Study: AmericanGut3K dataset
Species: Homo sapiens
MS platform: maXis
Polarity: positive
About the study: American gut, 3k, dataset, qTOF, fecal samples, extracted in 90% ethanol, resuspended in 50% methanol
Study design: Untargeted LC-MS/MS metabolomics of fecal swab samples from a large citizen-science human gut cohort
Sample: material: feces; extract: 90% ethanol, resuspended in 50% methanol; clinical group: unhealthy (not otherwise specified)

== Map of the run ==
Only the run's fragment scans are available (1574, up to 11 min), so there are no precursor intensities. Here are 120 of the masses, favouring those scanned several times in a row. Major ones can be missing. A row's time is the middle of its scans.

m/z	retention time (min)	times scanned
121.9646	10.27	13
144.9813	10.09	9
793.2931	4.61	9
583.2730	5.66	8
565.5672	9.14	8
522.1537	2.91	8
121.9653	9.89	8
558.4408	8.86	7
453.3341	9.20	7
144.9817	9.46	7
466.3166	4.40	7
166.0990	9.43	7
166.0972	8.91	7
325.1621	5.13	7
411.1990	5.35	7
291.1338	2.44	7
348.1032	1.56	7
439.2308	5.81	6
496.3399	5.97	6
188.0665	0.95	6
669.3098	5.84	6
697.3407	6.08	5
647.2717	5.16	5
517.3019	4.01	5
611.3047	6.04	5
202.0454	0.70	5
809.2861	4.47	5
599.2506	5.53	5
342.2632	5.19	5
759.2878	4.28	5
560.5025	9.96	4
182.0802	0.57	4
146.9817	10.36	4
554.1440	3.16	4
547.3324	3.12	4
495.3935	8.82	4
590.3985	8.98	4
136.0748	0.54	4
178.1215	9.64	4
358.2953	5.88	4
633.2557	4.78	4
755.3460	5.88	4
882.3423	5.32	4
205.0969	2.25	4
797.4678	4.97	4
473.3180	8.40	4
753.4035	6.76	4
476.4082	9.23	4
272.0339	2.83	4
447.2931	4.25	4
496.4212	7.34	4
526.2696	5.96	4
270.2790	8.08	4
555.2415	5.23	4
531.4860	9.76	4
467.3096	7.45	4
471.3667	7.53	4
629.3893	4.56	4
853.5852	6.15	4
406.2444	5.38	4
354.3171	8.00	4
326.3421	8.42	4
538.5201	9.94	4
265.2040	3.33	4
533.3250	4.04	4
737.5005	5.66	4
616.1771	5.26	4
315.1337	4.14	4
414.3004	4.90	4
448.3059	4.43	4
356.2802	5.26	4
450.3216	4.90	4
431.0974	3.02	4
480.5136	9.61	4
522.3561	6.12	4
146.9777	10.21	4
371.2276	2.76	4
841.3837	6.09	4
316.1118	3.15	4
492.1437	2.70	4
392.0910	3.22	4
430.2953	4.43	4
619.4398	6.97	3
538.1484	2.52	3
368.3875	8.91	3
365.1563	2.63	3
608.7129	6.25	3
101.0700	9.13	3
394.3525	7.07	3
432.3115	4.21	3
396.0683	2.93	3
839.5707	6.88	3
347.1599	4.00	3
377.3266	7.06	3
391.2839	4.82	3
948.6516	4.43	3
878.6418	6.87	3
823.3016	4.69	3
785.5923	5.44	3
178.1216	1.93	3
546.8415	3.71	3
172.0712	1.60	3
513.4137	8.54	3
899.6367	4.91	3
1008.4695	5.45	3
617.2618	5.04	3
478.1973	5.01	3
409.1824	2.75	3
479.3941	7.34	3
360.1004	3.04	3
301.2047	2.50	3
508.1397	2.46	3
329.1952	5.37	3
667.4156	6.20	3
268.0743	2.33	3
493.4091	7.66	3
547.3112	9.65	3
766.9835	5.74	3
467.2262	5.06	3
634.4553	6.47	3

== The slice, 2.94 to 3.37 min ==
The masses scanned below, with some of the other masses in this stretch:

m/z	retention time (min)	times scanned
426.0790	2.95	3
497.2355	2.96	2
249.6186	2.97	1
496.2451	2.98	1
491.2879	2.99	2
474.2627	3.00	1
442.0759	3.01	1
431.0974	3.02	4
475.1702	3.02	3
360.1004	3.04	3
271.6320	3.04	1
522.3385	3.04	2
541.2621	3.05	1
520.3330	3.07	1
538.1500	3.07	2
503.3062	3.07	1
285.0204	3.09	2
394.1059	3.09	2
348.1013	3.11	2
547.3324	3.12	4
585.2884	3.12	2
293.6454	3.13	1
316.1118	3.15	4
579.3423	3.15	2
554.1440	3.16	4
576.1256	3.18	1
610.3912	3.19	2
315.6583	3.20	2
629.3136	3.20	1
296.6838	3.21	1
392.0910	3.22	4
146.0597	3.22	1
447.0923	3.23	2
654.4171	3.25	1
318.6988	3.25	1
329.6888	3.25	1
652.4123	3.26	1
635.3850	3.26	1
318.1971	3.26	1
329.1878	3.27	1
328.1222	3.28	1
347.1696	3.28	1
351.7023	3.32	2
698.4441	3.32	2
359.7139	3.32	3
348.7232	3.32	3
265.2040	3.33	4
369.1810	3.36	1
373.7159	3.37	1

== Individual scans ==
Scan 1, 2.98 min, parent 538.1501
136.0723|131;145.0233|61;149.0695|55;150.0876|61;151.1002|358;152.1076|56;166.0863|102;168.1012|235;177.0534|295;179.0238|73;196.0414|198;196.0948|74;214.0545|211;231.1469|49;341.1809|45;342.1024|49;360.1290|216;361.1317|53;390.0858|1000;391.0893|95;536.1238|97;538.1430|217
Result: [M+H]+ of C23H27N3O10S; a weak lead is COc1ccc2nc(S(=O)Cc3ncc(COC4OC(C(=O)O)C(O)C(O)C4O)c(OC)c3C)[nH]c2c1 or something close to it. Confidence 0.54. Class: Benzimidazoles.
Peaks: 145.0233 C4H5N2O4+; 150.0876 C4H12N3O3+; 152.1076 C9H14NO+; 166.0863 C9H12NO2+; 168.1012 C9H14NO2+; 177.0534 C10H9O3+; 196.0414 C9H10NO2S+; 214.0545 C5H12NO8+; 360.1290 C15H22NO9+; 390.0858 C15H20NO9S+; 538.1430 C23H28N3O10S+ precursor

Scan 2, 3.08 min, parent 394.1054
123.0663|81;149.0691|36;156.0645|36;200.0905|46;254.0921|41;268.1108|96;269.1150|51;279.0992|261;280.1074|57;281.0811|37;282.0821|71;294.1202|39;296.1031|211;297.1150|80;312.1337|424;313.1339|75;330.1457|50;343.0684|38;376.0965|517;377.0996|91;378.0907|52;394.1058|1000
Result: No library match. No confident formula. Low-mass fragments fit 123.0663 C5H7N4+.

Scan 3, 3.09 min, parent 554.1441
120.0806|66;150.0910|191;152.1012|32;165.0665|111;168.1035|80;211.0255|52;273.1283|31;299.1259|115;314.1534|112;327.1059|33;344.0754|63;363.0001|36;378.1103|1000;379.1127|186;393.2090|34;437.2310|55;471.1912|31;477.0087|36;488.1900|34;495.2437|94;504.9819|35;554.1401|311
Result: Ion C23H28N3O11S+, likely [M+H]+ of C23H27N3O11S; structure open. Confidence 0.72. Class: Benzimidazoles. This scan alone may not settle the call.
Peaks: 120.0806 C8H10N+; 150.0910 C9H12NO+; 165.0665 C8H9N2O2+; 378.1103 C17H20N3O5S+; 554.1401 C23H28N3O11S+ precursor

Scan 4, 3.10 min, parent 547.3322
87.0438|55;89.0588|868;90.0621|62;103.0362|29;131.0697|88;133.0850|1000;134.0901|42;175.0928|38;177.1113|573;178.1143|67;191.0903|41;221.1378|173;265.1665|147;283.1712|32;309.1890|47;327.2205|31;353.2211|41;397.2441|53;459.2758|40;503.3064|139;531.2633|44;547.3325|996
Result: [M+H]+ of C24H50O13, probably dodecaethylene glycol, OCCOCCOCCOCCOCCOCCOCCOCCOCCOCCOCCOCCO. Confidence 0.70. Class: Organooxygen compounds.
Possible structures for C24H50O13 [M+H]+ (probability): dodecaethylene glycol, OCCOCCOCCOCCOCCOCCOCCOCCOCCOCCOCCOCCO, p=70%; not listed, p=30%
Peaks: 87.0438 C4H7O2+; 89.0588 C4H9O2+ from *CCOCCO; 131.0697 C6H11O3+; 133.0850 C6H13O3+ from *CCOCCOCCO; 177.1113 C8H17O4+ from *CCOCCOCCOCCO; 191.0903 C8H15O5+; 221.1378 C10H21O5+ from *CCOCCOCCOCCOCCO; 503.3064 C22H47O12+; 547.3325 C24H51O13+ precursor

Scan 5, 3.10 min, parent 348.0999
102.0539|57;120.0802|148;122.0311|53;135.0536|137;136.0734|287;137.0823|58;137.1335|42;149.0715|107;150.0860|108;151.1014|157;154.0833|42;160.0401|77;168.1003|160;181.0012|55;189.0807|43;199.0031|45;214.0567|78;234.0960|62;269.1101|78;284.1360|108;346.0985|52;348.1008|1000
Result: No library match. No confident formula. Low-mass fragments fit 137.0823 C6H9N4+, 120.0802 C8H10N+.

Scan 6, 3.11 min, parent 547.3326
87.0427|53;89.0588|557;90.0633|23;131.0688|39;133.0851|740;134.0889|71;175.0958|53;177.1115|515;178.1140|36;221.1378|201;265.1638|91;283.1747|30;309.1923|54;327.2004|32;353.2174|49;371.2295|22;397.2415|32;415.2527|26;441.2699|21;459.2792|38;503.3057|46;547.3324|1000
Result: [M+H]+ of C24H50O13, probably dodecaethylene glycol, OCCOCCOCCOCCOCCOCCOCCOCCOCCOCCOCCOCCO. Confidence 0.71. Class: Organooxygen compounds.
Possible structures for C24H50O13 [M+H]+ (probability): dodecaethylene glycol, OCCOCCOCCOCCOCCOCCOCCOCCOCCOCCOCCOCCO, p=71%; not listed, p=29%
Peaks: 89.0588 C4H9O2+ from *CCOCCO; 133.0851 C6H13O3+ from *CCOCCOCCO; 175.0958 C8H15O4+; 177.1115 C8H17O4+ from *CCOCCOCCOCCO; 221.1378 C10H21O5+ from *CCOCCOCCOCCOCCO; 265.1638 C12H25O6+ from *CCOCCOCCOCCOCCOCCO; 327.2004 C14H31O8+ from *OCCOCCOCCOCCOCCOCCOCCO; 353.2174 C16H33O8+ from *CCOCCOCCOCCOCCOCCOCCOCCO; 397.2415 C18H37O9+ from *CCOCCOCCOCCOCCOCCOCCOCCOCCO; 459.2792 C20H43O11+ from *OCCOCCOCCOCCOCCOCCOCCOCCOCCOCCO; 503.3057 C22H47O12+; 547.3324 C24H51O13+ precursor

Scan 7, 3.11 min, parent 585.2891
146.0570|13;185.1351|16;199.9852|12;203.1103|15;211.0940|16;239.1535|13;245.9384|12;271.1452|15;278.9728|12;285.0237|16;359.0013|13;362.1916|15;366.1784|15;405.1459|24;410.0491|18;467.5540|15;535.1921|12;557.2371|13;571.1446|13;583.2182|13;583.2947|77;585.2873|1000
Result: Comes out with scan 4, and together they fit one molecule, C24H50O13, as [M+H]+ there and [M+K]+ here. That would make the ion C24H50KO13+.

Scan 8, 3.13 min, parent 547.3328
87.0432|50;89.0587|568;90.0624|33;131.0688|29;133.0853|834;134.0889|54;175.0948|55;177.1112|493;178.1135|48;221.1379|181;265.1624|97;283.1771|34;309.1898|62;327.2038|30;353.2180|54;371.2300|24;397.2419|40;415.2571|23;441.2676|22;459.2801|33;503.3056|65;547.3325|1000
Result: [M+H]+ of C24H50O13, probably dodecaethylene glycol, OCCOCCOCCOCCOCCOCCOCCOCCOCCOCCOCCOCCO. Confidence 0.71. Class: Organooxygen compounds.
Possible structures for C24H50O13 [M+H]+ (probability): dodecaethylene glycol, OCCOCCOCCOCCOCCOCCOCCOCCOCCOCCOCCOCCO, p=71%; not listed, p=29%
Peaks: 87.0432 C4H7O2+; 89.0587 C4H9O2+ from *CCOCCO; 133.0853 C6H13O3+ from *CCOCCOCCO; 177.1112 C8H17O4+ from *CCOCCOCCOCCO; 221.1379 C10H21O5+ from *CCOCCOCCOCCOCCO; 309.1898 C14H29O7+ from *CCOCCOCCOCCOCCOCCOCCO; 397.2419 C18H37O9+ from *CCOCCOCCOCCOCCOCCOCCOCCOCCO; 503.3056 C22H47O12+; 547.3325 C24H51O13+ precursor

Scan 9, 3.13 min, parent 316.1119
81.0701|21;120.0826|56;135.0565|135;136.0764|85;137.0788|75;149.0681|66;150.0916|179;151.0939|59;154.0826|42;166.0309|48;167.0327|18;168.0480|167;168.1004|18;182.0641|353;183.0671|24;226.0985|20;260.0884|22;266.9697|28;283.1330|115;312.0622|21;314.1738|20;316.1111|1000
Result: Best ion formula, uncertain: C16H18N3O2S+. This scan alone may not settle the call.

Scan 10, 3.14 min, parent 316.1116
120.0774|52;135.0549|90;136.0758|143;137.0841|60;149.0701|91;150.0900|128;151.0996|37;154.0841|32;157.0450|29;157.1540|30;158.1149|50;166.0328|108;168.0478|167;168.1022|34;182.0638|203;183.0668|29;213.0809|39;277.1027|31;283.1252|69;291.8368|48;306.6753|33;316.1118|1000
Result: Ion C16H18N3O2S+, likely [M+H]+ of C16H17N3O2S; structure open. This scan alone may not settle the call. Confidence 0.83.
Peaks: 120.0774 C3H10N3O2+; 135.0549 C7H7N2O+; 136.0758 C8H10NO+; 137.0841 C8H11NO+•; 149.0701 C8H9N2O+; 150.0900 C9H12NO+; 151.0996 C9H13NO+•; 168.0478 C8H10NOS+; 168.1022 C9H14NO2+; 182.0638 C9H12NOS+; 213.0809 C10H15NO2S+•; 316.1118 C16H18N3O2S+ precursor

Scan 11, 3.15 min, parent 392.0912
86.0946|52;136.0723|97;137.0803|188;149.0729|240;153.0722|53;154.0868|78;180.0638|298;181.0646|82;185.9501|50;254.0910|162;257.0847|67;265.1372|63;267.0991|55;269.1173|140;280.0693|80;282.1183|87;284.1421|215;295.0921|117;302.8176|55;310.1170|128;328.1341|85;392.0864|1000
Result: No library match. No confident formula.

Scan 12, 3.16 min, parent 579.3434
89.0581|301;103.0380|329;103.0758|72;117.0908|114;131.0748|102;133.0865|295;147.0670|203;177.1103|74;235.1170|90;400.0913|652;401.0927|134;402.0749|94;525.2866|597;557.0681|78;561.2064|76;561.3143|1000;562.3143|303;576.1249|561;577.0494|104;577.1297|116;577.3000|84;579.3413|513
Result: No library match. No confident formula. Precursor loses NH3 to 562.3143. Low-mass fragments fit 117.0908 C6H13O2+.

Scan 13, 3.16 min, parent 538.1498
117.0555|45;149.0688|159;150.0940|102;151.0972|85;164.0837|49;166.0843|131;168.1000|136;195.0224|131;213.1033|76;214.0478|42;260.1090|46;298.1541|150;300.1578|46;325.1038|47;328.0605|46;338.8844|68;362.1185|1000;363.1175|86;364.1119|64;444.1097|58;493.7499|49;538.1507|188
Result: [M+H]+ of C23H27N3O10S; a weak lead is COc1ccc2nc(S(=O)Cc3ncc(COC4OC(C(=O)O)C(O)C(O)C4O)c(OC)c3C)[nH]c2c1 or something close to it. This scan alone may not settle the call. Confidence 0.55.
Possible structures for C23H27N3O10S [M+H]+ (probability): COc1ccc2nc(S(=O)Cc3ncc(COC4OC(C(=O)O)C(O)C(O)C4O)c(OC)c3C)[nH]c2c1, p=41%; not listed, p=59%
Peaks: 150.0940 C6H16NOS+; 214.0478 C4H12N3O5S+; 298.1541 C17H20N3O2+; 362.1185 C13H20N3O9+; 363.1175 C17H19N2O7+; 444.1097 C22H22NO7S+; 538.1507 C23H28N3O10S+ precursor

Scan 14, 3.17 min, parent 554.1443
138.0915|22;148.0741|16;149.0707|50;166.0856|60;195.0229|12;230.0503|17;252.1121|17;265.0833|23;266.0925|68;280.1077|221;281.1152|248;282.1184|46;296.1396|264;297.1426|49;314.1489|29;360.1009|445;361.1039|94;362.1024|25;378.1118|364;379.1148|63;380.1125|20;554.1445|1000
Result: Ion C23H28N3O11S+, likely [M+H]+ of C23H27N3O11S; structure open. Confidence 0.77. Class: Benzimidazoles.
Peaks: 138.0915 C8H12NO+; 149.0707 C8H9N2O+; 166.0856 C9H12NO2+; 280.1077 C16H14N3O2+; 314.1489 C17H20N3O3+; 360.1009 C17H18N3O4S+; 378.1118 C17H20N3O5S+; 554.1445 C23H28N3O11S+ precursor

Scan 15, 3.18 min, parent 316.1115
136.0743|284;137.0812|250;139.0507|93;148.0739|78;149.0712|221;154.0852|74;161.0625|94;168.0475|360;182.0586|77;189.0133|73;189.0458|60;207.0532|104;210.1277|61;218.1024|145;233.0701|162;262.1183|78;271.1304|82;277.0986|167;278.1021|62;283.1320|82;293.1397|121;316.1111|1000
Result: Ion C16H18N3O2S+, likely [M+H]+ of C16H17N3O2S; structure open.

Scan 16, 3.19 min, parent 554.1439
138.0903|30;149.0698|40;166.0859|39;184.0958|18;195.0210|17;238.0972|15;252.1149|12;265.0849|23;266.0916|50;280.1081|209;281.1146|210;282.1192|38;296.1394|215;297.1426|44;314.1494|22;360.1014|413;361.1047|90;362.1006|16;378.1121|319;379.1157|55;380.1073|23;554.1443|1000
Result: Ion C23H28N3O11S+, likely [M+H]+ of C23H27N3O11S; structure open. Confidence 0.77. Class: Benzimidazoles.
Peaks: 138.0903 C8H12NO+; 149.0698 C8H9N2O+; 166.0859 C9H12NO2+; 184.0958 C9H14NO3+; 195.0210 C8H7N2O2S+; 266.0916 C15H12N3O2+; 281.1146 C16H15N3O2+•; 314.1494 C17H20N3O3+; 360.1014 C17H18N3O4S+; 380.1073 C16H18N3O8+; 554.1443 C23H28N3O11S+ precursor

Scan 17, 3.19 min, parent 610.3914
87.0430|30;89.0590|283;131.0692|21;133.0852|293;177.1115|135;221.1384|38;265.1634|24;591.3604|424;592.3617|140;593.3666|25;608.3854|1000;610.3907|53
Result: [M+NH4]+ of C26H54O14, probably HO-PEG13-OH, OCCOCCOCCOCCOCCOCCOCCOCCOCCOCCOCCOCCOCCO. The selected precursor is its M+2 isotope peak. Confidence 0.72.

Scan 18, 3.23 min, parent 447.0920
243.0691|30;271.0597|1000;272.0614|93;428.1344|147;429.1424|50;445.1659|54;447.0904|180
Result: Best ion formula, uncertain: C21H19O11+. This scan alone may not settle the call. Confidence 0.76.
Peaks: 271.0597 C15H11O5+; 447.0904 C21H19O11+ precursor

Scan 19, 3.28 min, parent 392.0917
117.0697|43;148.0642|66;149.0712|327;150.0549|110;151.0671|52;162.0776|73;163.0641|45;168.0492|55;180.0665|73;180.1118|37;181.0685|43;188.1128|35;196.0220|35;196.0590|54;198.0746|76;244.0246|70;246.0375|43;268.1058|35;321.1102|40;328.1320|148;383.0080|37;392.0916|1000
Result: Best ion formula, uncertain: C17H18N3O6S+. Confidence 0.55.
Possible structures for C17H17N3O6S [M+H]+ (probability): COc1ccc2nc(S(=O)Cc3ncc(C(=O)O)c(OC)c3CO)[nH]c2c1 (in silico), p=6%; COc1ccc2nc(S(=O)Cc3ncc(CO)c(OC)c3C(=O)O)[nH]c2c1 (in silico), p=4%; not listed, p=90%
Peaks: 117.0697 C9H9+; 149.0712 C8H9N2O+; 150.0549 C8H8NO2+; 162.0776 C9H10N2O+•; 168.0492 C4H10NO6+; 180.1118 C9H14N3O+; 181.0685 C10H13OS+; 392.0916 C17H18N3O6S+ precursor

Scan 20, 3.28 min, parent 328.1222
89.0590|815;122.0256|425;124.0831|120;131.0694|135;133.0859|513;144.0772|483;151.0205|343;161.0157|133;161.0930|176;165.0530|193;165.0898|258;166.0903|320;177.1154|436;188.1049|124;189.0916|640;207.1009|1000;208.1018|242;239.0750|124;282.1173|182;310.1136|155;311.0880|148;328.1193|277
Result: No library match. No confident formula. Precursor loses CH2O2 to 282.1173. Low-mass fragments fit 133.0859 C6H13O3+.

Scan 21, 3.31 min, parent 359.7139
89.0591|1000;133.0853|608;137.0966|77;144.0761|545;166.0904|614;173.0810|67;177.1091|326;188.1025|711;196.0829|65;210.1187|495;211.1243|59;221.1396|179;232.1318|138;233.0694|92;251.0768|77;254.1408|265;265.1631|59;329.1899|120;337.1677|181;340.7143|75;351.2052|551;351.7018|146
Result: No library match. No confident formula. Low-mass fragments fit 144.0761 C5H10N3O2+, 133.0853 C6H13O3+, 89.0591 C4H9O2+.

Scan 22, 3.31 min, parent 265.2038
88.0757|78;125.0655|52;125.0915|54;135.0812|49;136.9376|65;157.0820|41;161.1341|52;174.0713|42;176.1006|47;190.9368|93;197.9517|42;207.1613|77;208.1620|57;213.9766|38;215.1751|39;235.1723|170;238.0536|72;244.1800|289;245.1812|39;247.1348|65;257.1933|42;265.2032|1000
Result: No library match. No confident formula. Low-mass fragments fit 88.0757 C4H10NO+.

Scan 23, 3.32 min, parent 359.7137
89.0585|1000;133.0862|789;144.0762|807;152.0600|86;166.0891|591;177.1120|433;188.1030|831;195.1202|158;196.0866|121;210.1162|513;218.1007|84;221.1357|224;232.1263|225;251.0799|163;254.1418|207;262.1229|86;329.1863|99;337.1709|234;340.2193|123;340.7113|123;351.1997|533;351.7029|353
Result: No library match. No confident formula. Low-mass fragments fit 144.0762 C5H10N3O2+, 133.0862 C6H13O3+.

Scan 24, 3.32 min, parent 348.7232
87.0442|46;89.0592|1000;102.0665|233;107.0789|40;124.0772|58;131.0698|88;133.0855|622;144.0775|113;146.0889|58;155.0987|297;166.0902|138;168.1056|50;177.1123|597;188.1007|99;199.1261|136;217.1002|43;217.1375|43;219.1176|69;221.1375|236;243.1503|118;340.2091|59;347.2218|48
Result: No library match. No confident formula. Low-mass fragments fit 133.0855 C6H13O3+, 131.0698 C6H11O3+, 102.0665 C3H8N3O+, 89.0592 C4H9O2+.

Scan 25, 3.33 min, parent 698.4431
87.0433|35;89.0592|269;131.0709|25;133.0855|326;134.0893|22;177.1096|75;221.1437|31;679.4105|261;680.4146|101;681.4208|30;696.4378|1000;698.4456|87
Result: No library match. No confident formula. Low-mass fragments fit 133.0855 C6H13O3+, 89.0592 C4H9O2+.

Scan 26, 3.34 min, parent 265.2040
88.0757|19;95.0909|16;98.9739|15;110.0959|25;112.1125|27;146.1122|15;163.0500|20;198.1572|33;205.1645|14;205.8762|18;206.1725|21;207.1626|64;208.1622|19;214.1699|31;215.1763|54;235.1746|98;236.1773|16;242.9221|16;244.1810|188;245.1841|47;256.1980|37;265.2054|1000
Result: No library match. No confident formula. Low-mass fragments fit 88.0757 C4H10NO+.

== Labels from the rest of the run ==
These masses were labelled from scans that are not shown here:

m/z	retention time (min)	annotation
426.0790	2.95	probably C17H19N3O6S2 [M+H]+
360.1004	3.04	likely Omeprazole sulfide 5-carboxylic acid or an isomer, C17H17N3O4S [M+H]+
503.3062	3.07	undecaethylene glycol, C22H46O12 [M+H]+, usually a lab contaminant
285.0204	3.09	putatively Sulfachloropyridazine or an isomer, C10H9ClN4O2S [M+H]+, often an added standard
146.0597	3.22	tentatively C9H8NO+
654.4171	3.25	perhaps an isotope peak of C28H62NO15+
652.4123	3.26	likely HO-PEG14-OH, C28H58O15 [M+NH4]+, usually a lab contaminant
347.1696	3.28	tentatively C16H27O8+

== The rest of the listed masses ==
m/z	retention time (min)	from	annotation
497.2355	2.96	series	likely a PEG-type polymer or detergent, in a series with steps of C2H4O
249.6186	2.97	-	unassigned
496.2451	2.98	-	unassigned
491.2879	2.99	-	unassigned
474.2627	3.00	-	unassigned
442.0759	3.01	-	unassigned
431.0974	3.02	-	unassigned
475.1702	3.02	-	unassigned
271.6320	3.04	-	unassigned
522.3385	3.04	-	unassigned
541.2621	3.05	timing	probably [M+K]+ of the molecule that gives 503.3062 (undecaethylene glycol), usually a lab contaminant
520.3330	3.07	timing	probably [M+NH4]+ of the molecule that gives 503.3062 (undecaethylene glycol), usually a lab contaminant
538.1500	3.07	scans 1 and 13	tentatively COc1ccc2nc(S(=O)Cc3ncc(COC4OC(C(=O)O)C(O)C(O)C4O)c(OC)c3C)[nH]c2c1 or an isomer, C23H27N3O10S [M+H]+
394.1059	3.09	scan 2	unassigned
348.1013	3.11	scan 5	unassigned
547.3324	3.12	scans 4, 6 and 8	likely dodecaethylene glycol, C24H50O13 [M+H]+, usually a lab contaminant
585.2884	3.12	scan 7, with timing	probably [M+K]+ of the molecule that gives 547.3324 (likely dodecaethylene glycol), usually a lab contaminant
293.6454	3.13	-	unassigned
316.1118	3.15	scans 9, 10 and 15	probably C16H17N3O2S [M+H]+
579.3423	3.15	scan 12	unassigned
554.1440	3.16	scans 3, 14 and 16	probably C23H27N3O11S [M+H]+
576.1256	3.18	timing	probably [M+Na]+ of the molecule that gives 554.1440 (C23H27N3O11S)
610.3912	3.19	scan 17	perhaps an isotope peak of C26H58NO14+
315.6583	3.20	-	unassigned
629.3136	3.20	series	likely a PEG-type polymer or detergent, in a series with steps of C2H4O
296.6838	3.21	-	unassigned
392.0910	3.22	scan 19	tentatively C17H18N3O6S+
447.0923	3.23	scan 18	tentatively C21H19O11+
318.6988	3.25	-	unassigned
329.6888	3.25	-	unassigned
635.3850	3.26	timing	probably [M+H]+ of the molecule that gives 652.4123 (likely HO-PEG14-OH), usually a lab contaminant
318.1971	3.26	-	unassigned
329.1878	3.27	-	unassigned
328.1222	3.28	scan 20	unassigned
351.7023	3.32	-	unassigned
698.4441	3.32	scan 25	unassigned
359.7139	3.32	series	likely a PEG-type polymer or detergent, in a series with steps of C2H4O
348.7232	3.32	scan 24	unassigned
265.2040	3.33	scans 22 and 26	unassigned
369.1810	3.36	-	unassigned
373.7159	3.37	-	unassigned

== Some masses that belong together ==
- At 3.07 min, 3 masses probably come from one molecule, undecaethylene glycol (C22H46O12), usually a lab contaminant: 503.3062 [M+H]+, 520.3330 [M+NH4]+ and 541.2621 [M+K]+.
- At 3.12 min, 2 masses probably come from one molecule, likely dodecaethylene glycol (C24H50O13), usually a lab contaminant: 547.3324 [M+H]+ and 585.2884 [M+K]+.
- At 3.16 min, 2 masses probably come from one molecule, C23H27N3O11S: 554.1440 [M+H]+ and 576.1256 [M+Na]+.
- At 3.26 min, 2 masses probably come from one molecule, likely HO-PEG14-OH (C28H58O15), usually a lab contaminant: 652.4123 [M+NH4]+ and 635.3850 [M+H]+.